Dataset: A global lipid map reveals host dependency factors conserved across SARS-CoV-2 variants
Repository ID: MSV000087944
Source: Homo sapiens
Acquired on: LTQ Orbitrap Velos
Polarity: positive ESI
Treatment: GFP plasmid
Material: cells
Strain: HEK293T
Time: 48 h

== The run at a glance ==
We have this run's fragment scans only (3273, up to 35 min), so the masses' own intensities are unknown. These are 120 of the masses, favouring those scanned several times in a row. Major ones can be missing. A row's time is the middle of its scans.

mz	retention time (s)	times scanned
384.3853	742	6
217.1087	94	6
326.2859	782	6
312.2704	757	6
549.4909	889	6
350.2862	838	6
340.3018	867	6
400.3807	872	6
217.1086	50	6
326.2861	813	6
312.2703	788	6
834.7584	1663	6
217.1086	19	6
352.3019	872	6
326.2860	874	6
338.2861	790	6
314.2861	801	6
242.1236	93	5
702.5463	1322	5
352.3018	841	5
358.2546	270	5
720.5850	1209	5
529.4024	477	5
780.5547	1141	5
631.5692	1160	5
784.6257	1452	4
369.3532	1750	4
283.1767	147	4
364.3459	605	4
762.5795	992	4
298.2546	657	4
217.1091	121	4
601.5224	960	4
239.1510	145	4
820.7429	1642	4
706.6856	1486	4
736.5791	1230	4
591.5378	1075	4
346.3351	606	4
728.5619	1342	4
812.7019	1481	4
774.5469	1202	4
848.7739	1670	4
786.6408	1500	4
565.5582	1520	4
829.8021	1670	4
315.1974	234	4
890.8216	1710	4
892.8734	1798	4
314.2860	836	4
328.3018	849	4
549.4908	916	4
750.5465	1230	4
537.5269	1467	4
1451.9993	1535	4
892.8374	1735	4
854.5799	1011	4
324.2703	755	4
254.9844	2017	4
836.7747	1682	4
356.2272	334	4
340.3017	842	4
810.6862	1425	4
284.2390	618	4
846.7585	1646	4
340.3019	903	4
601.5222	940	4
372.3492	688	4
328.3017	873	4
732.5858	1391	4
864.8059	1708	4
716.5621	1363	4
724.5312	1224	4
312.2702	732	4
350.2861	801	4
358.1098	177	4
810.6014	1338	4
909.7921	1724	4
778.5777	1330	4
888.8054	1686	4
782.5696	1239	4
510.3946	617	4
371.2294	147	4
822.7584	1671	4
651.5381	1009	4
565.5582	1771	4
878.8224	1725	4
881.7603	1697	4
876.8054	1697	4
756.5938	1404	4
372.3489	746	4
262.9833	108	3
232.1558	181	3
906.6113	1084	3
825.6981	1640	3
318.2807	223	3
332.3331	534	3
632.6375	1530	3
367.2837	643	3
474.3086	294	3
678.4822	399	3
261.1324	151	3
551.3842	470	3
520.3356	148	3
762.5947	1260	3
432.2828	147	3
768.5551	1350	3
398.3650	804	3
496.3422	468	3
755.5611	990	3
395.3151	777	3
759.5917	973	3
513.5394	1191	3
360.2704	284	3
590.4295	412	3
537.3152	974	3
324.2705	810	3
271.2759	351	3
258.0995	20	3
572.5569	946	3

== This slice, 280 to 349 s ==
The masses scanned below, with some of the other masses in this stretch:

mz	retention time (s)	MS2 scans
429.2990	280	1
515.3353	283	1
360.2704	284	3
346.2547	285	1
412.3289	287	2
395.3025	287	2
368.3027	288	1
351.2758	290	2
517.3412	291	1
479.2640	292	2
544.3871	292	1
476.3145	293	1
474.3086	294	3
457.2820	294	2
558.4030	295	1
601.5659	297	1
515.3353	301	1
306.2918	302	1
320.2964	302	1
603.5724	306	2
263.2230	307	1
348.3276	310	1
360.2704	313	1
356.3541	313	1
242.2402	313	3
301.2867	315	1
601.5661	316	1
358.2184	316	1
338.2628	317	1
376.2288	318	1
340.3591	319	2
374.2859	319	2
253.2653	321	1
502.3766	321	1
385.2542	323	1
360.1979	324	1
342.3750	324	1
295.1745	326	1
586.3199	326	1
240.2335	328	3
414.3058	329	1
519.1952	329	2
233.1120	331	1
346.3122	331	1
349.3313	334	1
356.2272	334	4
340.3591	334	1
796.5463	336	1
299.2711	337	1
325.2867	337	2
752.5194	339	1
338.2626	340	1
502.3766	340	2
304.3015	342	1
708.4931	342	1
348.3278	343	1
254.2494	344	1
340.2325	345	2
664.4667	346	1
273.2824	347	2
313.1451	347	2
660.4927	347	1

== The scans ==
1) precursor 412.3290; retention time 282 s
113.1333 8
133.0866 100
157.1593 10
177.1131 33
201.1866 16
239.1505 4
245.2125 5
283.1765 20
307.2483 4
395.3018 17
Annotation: [M+NH4]+ of C20H42O7; best candidate, uncertain: CCCCCCCCOCCOCCOCCOCCOCCOCCO. Class: Organooxygen compounds.
Candidates for C20H42O7 [M+NH4]+, with the chance of each:
  CCCCCCCCOCCOCCOCCOCCOCCOCCO, p=54%
  none of these, p=46%
Peak formulas, by exact mass:
  113.1333: C8H17+
  133.0866: C6H13O3+
  157.1593: C10H21O+
  177.1131: C8H17O4+
  201.1866: C12H25O2+
  239.1505: C10H23O6+
  283.1765: C12H27O7+
  395.3018: C20H43O7+ (loss of NH3)

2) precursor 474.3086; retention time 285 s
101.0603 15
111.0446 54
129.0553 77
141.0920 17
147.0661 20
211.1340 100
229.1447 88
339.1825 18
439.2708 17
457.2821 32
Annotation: The ion is C24H44NO8+.
Peak formulas, by exact mass:
  101.0603: C5H9O2+
  111.0446: C6H7O2+
  129.0553: C6H9O3+
  141.0920: C8H13O2+
  147.0661: C6H11O4+
  211.1340: C12H19O3+
  229.1447: C12H21O4+
  439.2708: C24H39O7+ (loss of H2O + NH3)
  457.2821: C24H41O8+ (loss of NH3)

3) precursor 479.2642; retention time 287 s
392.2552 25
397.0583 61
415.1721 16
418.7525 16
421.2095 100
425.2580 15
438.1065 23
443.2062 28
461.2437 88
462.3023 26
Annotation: The ion is C24H40NaO8+. Another ion of the same compound would help confirm this. Some main peaks are unassigned, so the spectrum may be mixed.

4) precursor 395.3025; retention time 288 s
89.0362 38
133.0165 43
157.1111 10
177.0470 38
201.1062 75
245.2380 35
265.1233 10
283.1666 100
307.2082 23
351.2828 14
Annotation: Elutes with scan 1, and together they fit one molecule, C20H42O7, as [M+NH4]+ there and [M+H]+ here. That would make the ion C20H43O7+.

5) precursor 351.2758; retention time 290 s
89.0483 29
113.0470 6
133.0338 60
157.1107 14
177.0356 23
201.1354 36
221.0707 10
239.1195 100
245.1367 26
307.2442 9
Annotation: The ion is C18H39O6+. A better scan would help confirm this. Some main peaks are unassigned, so the spectrum may be mixed.

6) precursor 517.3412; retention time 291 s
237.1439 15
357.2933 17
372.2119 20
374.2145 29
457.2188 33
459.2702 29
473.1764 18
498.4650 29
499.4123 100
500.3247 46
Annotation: Tentative composition C28H45N4O5+. A better scan would help confirm this. Some main peaks are unassigned, so the spectrum may be mixed.

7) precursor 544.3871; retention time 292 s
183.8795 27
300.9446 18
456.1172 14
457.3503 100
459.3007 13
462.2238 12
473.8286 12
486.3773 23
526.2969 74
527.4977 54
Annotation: Tentative composition C29H54NO8+. A better scan would help confirm this. Some main peaks are unassigned, so the spectrum may be mixed.

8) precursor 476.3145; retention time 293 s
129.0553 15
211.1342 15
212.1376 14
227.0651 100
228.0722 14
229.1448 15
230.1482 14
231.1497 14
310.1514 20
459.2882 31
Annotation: Tentative composition C24H44NO8+. The selected precursor is its M+2 isotope peak.

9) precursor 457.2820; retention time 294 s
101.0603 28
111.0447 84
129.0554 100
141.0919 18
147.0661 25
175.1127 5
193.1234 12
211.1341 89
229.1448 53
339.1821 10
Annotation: Tentative composition C24H41O8+.
Peak formulas, by exact mass:
  101.0603: C5H9O2+
  111.0447: C6H7O2+
  129.0554: C6H9O3+
  141.0919: C8H13O2+
  147.0661: C6H11O4+
  175.1127: C12H15O+
  193.1234: C12H17O2+
  211.1341: C12H19O3+
  229.1448: C12H21O4+
  339.1821: C18H27O6+

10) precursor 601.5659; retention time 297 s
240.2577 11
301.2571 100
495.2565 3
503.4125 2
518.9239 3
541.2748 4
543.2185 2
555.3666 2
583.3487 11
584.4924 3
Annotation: Tentative composition C34H73N4O4+. Another ion of the same compound would help confirm this.

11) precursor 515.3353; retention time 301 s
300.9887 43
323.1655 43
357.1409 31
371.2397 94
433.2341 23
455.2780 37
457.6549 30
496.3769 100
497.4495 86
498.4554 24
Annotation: The ion is C26H47N2O8+. Another ion of the same compound would help confirm this. Some main peaks are unassigned, so the spectrum may be mixed.

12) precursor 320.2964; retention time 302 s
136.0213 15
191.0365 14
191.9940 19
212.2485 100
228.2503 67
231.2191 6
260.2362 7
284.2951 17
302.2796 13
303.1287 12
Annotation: Tentative composition C21H38NO+. Some main peaks are unassigned, so the spectrum may be mixed.

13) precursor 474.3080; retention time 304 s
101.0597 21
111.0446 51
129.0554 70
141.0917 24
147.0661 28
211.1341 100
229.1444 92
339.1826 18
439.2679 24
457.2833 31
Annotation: The ion is C24H44NO8+.
Peak formulas, by exact mass:
  101.0597: C5H9O2+
  111.0446: C6H7O2+
  129.0554: C6H9O3+
  141.0917: C8H13O2+
  147.0661: C6H11O4+
  211.1341: C12H19O3+
  229.1444: C12H21O4+
  457.2833: C24H41O8+ (loss of NH3)

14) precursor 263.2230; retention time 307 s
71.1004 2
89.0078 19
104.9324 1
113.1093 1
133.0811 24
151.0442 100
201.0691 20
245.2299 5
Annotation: The ion is C14H31O4+. A better scan would help confirm this. Some main peaks are unassigned, so the spectrum may be mixed.

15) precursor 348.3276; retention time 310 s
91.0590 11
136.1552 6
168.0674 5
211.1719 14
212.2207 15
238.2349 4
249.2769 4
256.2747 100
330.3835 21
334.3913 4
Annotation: Tentative composition C23H42NO+. A better scan would help confirm this.

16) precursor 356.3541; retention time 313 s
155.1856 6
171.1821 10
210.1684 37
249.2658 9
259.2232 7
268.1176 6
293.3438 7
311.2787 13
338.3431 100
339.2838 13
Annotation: Ion C22H46NO2+, likely [M+H]+ of C22H45NO2; structure open.
Peak formulas, by exact mass:
  338.3431: C22H44NO+ (loss of H2O)

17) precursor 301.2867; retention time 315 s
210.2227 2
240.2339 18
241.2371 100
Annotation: Tentative composition C17H37N2O2+. Some main peaks are unassigned, so the spectrum may be mixed.

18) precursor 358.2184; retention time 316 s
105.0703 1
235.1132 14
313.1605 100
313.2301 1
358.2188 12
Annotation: Tentative composition C25H28NO+.
Peak formulas, by exact mass:
  235.1132: C17H15O+
  313.1605: C23H21O+ (loss of C2H7N)
  358.2188: precursor

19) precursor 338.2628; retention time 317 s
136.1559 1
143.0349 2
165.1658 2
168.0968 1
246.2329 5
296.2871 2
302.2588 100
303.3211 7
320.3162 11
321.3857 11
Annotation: Tentative composition C21H37ClN+. A better scan would help confirm this.

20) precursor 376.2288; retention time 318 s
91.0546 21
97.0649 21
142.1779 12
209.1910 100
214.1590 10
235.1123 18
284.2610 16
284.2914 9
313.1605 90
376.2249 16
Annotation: Tentative composition C25H30NO2+.
Peak formulas, by exact mass:
  91.0546: C7H7+
  97.0649: C6H9O+
  235.1123: C17H15O+
  313.1605: C23H21O+
  376.2249: precursor

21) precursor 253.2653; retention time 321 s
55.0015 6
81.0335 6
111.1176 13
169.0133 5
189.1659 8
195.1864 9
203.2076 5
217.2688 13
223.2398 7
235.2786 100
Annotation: Tentative composition C16H33N2+. Another ion of the same compound would help confirm this. Some main peaks are unassigned, so the spectrum may be mixed.

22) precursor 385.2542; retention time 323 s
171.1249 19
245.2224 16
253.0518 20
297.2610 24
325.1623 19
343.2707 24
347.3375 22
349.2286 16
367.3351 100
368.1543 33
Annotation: Tentative composition C20H37N2O3S+. A better scan would help confirm this. Some main peaks are unassigned, so the spectrum may be mixed.

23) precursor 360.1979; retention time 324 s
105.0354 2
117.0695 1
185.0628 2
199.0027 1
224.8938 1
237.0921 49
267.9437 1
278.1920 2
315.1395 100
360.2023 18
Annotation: Tentative composition C24H26NO2+.
Peak formulas, by exact mass:
  237.0921: C16H13O2+
  315.1395: C22H19O2+ (loss of C2H7N)

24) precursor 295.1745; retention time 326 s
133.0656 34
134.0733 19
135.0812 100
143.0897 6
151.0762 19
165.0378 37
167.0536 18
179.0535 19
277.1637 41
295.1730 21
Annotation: Tentative composition C17H27O2S+.
Peak formulas, by exact mass:
  133.0656: C9H9O+
  134.0733: C9H10O+•
  135.0812: C9H11O+
  143.0897: C8H15S+
  151.0762: C9H11O2+
  165.0378: C9H9OS+
  167.0536: C9H11OS+
  179.0535: C10H11OS+
  277.1637: C17H25OS+ (loss of H2O)
  295.1730: precursor

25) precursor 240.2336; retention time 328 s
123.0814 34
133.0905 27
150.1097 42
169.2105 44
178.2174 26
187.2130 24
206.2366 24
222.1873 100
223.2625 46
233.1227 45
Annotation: Tentative composition C15H30NO+. A better scan would help confirm this. Some main peaks are unassigned, so the spectrum may be mixed.

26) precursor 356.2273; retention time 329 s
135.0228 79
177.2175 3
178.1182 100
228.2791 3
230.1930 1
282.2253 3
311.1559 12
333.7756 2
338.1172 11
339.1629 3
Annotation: Tentative composition C19H34NO3S+. A better scan would help confirm this. Some main peaks are unassigned, so the spectrum may be mixed.

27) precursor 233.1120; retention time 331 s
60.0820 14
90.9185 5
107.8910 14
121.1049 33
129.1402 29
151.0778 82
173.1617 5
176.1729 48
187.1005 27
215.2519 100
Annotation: The ion is C13H17N2S+. A better scan would help confirm this. Some main peaks are unassigned, so the spectrum may be mixed.

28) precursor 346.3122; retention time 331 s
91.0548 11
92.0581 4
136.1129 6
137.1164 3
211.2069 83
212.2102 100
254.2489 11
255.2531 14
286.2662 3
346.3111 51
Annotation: Ion C23H40NO+, likely [M]+ of C23H40NO; structure open.

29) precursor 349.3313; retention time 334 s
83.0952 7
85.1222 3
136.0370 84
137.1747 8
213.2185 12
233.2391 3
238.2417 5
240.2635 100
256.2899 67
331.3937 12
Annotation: Tentative composition C23H42NO+. The selected precursor is its M+1 isotope peak.

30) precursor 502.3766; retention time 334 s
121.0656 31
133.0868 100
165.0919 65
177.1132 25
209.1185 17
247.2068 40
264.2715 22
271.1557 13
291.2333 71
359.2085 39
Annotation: [M+NH4]+ of C27H48O7; a weak lead is CCCCCCCCCc1ccc(OCCOCCOCCOCCOCCOCCO)cc1 or something close to it. Class: Benzene and substituted derivatives.
Candidates for C27H48O7 [M+NH4]+, with the chance of each:
  CCCCCCCCCc1ccc(OCCOCCOCCOCCOCCOCCO)cc1, p=37%
  CCCCCCC(C)(C)c1ccc(OCCOCCOCCOCCOCCOCCO)cc1, p=29%
  CCC(C)CCC(CC)c1ccc(OCCOCCOCCOCCOCCOCCO)cc1, p=4%
  none of these, p=30%
Peak formulas, by exact mass:
  121.0656: C8H9O+
  165.0919: C10H13O2+
  209.1185: C12H17O3+
  247.2068: C17H27O+
  271.1557: C14H23O5+
  359.2085: C18H31O7+

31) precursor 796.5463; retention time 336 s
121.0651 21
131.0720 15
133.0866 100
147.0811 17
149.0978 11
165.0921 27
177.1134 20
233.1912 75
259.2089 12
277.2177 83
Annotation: Ion C40H78NO14+, likely [M+NH4]+ of C40H74O14; structure open.
Candidates for C40H74O14 [M+NH4]+, with the chance of each:
  Triton X-100.13, CC(C)(C)CC(C)(C)c1ccc(OCCOCCOCCOCCOCCOCCOCCOCCOCCOCCOCCOCCOCCO)cc1, p=46%
  CCCCCCCCc1ccc(OCCOCCOCCOCCOCCOCCOCCOCCOCCOCCOCCOCCOCCO)cc1, p=13%
  none of these, p=41%
Peak formulas, by exact mass:
  121.0651: C8H9O+
  131.0720: C6H11O3+
  133.0866: C6H13O3+
  147.0811: C10H11O+
  149.0978: C10H13O+
  165.0921: C10H13O2+
  177.1134: C8H17O4+
  233.1912: C16H25O+
  277.2177: C18H29O2+

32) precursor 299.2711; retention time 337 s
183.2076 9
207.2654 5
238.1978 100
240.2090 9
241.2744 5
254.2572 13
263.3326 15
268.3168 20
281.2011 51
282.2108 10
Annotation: Tentative composition C17H35N2O2+. A better scan would help confirm this. Some main peaks are unassigned, so the spectrum may be mixed.

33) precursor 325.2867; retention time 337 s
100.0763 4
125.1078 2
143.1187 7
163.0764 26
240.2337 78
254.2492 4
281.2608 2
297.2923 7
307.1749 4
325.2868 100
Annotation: The ion is C19H37N2O2+.
Peak formulas, by exact mass:
  100.0763: C5H10NO+
  143.1187: C7H15N2O+
  163.0764: C10H11O2+
  240.2337: C15H30NO+ (loss of C4H7NO)
  254.2492: C16H32NO+ (loss of C3H5NO)
  297.2923: C18H37N2O+ (loss of CO)
  325.2868: precursor

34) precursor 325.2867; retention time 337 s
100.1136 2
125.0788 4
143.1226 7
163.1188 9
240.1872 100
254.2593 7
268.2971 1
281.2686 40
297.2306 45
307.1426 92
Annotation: Tentative composition C19H37N2O2+. Some main peaks are unassigned, so the spectrum may be mixed.

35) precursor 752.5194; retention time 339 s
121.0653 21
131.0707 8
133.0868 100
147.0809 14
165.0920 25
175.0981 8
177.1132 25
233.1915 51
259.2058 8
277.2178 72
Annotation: [M+NH4]+ of C38H70O13; a weak lead is CC(C)(C)CC(C)(C)c1ccc(OCCOCCOCCOCCOCCOCCOCCOCCOCCOCCOCCOCCO)cc1 or something close to it.
Candidates for C38H70O13 [M+NH4]+, with the chance of each:
  CC(C)(C)CC(C)(C)c1ccc(OCCOCCOCCOCCOCCOCCOCCOCCOCCOCCOCCOCCO)cc1, p=42%
  CCCCCCCCc1ccc(OCCOCCOCCOCCOCCOCCOCCOCCOCCOCCOCCOCCO)cc1, p=17%
  none of these, p=41%
Peak formulas, by exact mass:
  121.0653: C8H9O+
  131.0707: C6H11O3+
  133.0868: C6H13O3+
  147.0809: C10H11O+
  165.0920: C10H13O2+
  175.0981: C8H15O4+
  177.1132: C8H17O4+
  233.1915: C16H25O+
  277.2178: C18H29O2+

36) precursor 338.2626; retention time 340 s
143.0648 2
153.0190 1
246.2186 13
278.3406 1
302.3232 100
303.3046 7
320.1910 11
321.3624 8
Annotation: Tentative composition C21H37ClN+. A better scan would help confirm this. Some main peaks are unassigned, so the spectrum may be mixed.

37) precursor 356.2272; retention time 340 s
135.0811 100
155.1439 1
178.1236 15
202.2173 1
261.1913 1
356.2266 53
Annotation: Tentative composition C19H34NO3S+.
Peak formulas, by exact mass:
  135.0811: C9H11O+
  178.1236: C11H16NO+
  356.2266: precursor

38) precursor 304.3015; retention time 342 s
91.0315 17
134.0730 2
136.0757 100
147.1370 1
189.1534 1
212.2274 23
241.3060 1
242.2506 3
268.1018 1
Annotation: Tentative composition C21H38N+. Some main peaks are unassigned, so the spectrum may be mixed.

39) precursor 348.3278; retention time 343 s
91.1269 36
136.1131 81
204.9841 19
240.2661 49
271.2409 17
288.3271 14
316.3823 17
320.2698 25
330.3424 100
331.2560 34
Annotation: Tentative composition C23H42NO+. A better scan would help confirm this. Some main peaks are unassigned, so the spectrum may be mixed.

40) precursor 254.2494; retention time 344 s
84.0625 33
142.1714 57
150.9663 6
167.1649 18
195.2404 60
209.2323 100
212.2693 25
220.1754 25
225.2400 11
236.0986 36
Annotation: Tentative composition C16H32NO+. A better scan would help confirm this. Some main peaks are unassigned, so the spectrum may be mixed.

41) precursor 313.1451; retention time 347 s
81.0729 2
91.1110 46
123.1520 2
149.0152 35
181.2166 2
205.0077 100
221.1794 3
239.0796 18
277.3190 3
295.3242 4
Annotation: The ion is C19H21O4+. A better scan would help confirm this. Some main peaks are unassigned, so the spectrum may be mixed.

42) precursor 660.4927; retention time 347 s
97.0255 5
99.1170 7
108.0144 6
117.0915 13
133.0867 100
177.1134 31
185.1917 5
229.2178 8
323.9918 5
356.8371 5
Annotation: [M+NH4]+ of C32H66O12; a weak lead is CCCCCCCCCCOCCOCCOCCOCCOCCOCCOCCOCCOCCOCCOCCO or something close to it. Class: Organooxygen compounds.
Peak formulas, by exact mass:
  99.1170: C7H15+
  117.0915: C6H13O2+
  133.0867: C6H13O3+
  177.1134: C8H17O4+
  185.1917: C12H25O+
  229.2178: C14H29O2+

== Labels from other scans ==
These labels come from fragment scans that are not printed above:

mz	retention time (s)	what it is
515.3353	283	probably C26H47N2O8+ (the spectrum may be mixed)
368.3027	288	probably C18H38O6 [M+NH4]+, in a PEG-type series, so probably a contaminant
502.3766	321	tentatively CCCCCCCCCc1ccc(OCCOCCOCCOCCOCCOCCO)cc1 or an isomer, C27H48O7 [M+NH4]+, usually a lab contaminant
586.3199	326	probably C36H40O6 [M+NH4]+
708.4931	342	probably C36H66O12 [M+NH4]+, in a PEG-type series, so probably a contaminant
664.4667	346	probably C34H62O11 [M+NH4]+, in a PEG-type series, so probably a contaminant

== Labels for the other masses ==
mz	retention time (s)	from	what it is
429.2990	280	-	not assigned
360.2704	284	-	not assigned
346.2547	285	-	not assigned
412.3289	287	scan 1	tentatively CCCCCCCCOCCOCCOCCOCCOCCOCCO, C20H42O7 [M+NH4]+, usually a lab contaminant
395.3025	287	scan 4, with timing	probably [M+H]+ of the molecule that gives 412.3289 (tentatively CCCCCCCCOCCOCCOCCOCCOCCOCCO), usually a lab contaminant
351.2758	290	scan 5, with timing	probably [M+H]+ of the molecule that gives 368.3027 (C18H38O6), in a PEG-type series, so probably a contaminant
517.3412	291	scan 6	tentatively C28H45N4O5+ (the spectrum may be mixed)
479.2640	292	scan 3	probably C24H40NaO8+ (the spectrum may be mixed)
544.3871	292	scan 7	tentatively C29H54NO8+ (the spectrum may be mixed)
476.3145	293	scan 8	perhaps an isotope peak of C24H44NO8+
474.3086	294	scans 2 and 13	C24H44NO8+
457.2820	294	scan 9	tentatively C24H41O8+
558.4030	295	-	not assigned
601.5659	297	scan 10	tentatively C34H73N4O4+
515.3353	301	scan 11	probably C26H47N2O8+ (the spectrum may be mixed)
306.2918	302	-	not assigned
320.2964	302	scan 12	tentatively C21H38NO+ (the spectrum may be mixed)
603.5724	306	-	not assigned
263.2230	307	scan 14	probably C14H31O4+ (the spectrum may be mixed)
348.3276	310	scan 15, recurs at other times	tentatively C23H42NO+ (perhaps background, or a peak's tail)
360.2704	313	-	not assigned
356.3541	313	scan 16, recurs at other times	probably C22H45NO2 [M+H]+ (perhaps background, or a peak's tail)
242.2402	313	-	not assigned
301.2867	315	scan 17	tentatively C17H37N2O2+ (the spectrum may be mixed)
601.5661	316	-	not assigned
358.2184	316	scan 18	tentatively C25H28NO+
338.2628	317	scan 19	tentatively C21H37ClN+
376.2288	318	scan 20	tentatively C25H30NO2+
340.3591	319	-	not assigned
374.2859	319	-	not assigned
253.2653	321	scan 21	tentatively C16H33N2+ (the spectrum may be mixed)
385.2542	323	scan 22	tentatively C20H37N2O3S+ (the spectrum may be mixed)
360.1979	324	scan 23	tentatively C24H26NO2+
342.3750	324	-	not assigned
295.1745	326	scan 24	tentatively C17H27O2S+
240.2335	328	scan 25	tentatively C15H30NO+ (the spectrum may be mixed)
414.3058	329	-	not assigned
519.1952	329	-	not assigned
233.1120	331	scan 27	probably C13H17N2S+ (the spectrum may be mixed)
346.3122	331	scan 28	probably C23H40NO [M]+
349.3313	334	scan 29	perhaps an isotope peak of C23H42NO+
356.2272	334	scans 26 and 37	tentatively C19H34NO3S+ (the spectrum may be mixed)
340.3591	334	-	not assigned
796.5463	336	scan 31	probably C40H74O14 [M+NH4]+, in a PEG-type series, so probably a contaminant
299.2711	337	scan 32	tentatively C17H35N2O2+ (the spectrum may be mixed)
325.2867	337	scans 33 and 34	C19H37N2O2+
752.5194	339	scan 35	tentatively CC(C)(C)CC(C)(C)c1ccc(OCCOCCOCCOCCOCCOCCOCCOCCOCCOCCOCCOCCO)cc1 or an isomer, C38H70O13 [M+NH4]+, usually a lab contaminant
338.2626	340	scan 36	tentatively C21H37ClN+ (the spectrum may be mixed)
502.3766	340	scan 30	tentatively CCCCCCCCCc1ccc(OCCOCCOCCOCCOCCOCCO)cc1 or an isomer, C27H48O7 [M+NH4]+, usually a lab contaminant
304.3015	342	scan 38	tentatively C21H38N+ (the spectrum may be mixed)
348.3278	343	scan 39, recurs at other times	tentatively C23H42NO+ (the spectrum may be mixed) (perhaps background, or a peak's tail)
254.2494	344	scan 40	tentatively C16H32NO+ (the spectrum may be mixed)
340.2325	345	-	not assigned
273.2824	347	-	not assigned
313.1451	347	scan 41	probably C19H21O4+ (the spectrum may be mixed)
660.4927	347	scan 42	tentatively CCCCCCCCCCOCCOCCOCCOCCOCCOCCOCCOCCOCCOCCOCCO or an isomer, C32H66O12 [M+NH4]+, usually a lab contaminant

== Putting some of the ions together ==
- At 287 s, 2 masses probably come from one molecule, tentatively CCCCCCCCOCCOCCOCCOCCOCCOCCO (C20H42O7), usually a lab contaminant: 412.3289 [M+NH4]+ and 395.3025 [M+H]+.
- At 288 s, 2 masses probably come from one molecule, C18H38O6, in a PEG-type series, so probably a contaminant: 368.3027 [M+NH4]+ and 351.2758 [M+H]+.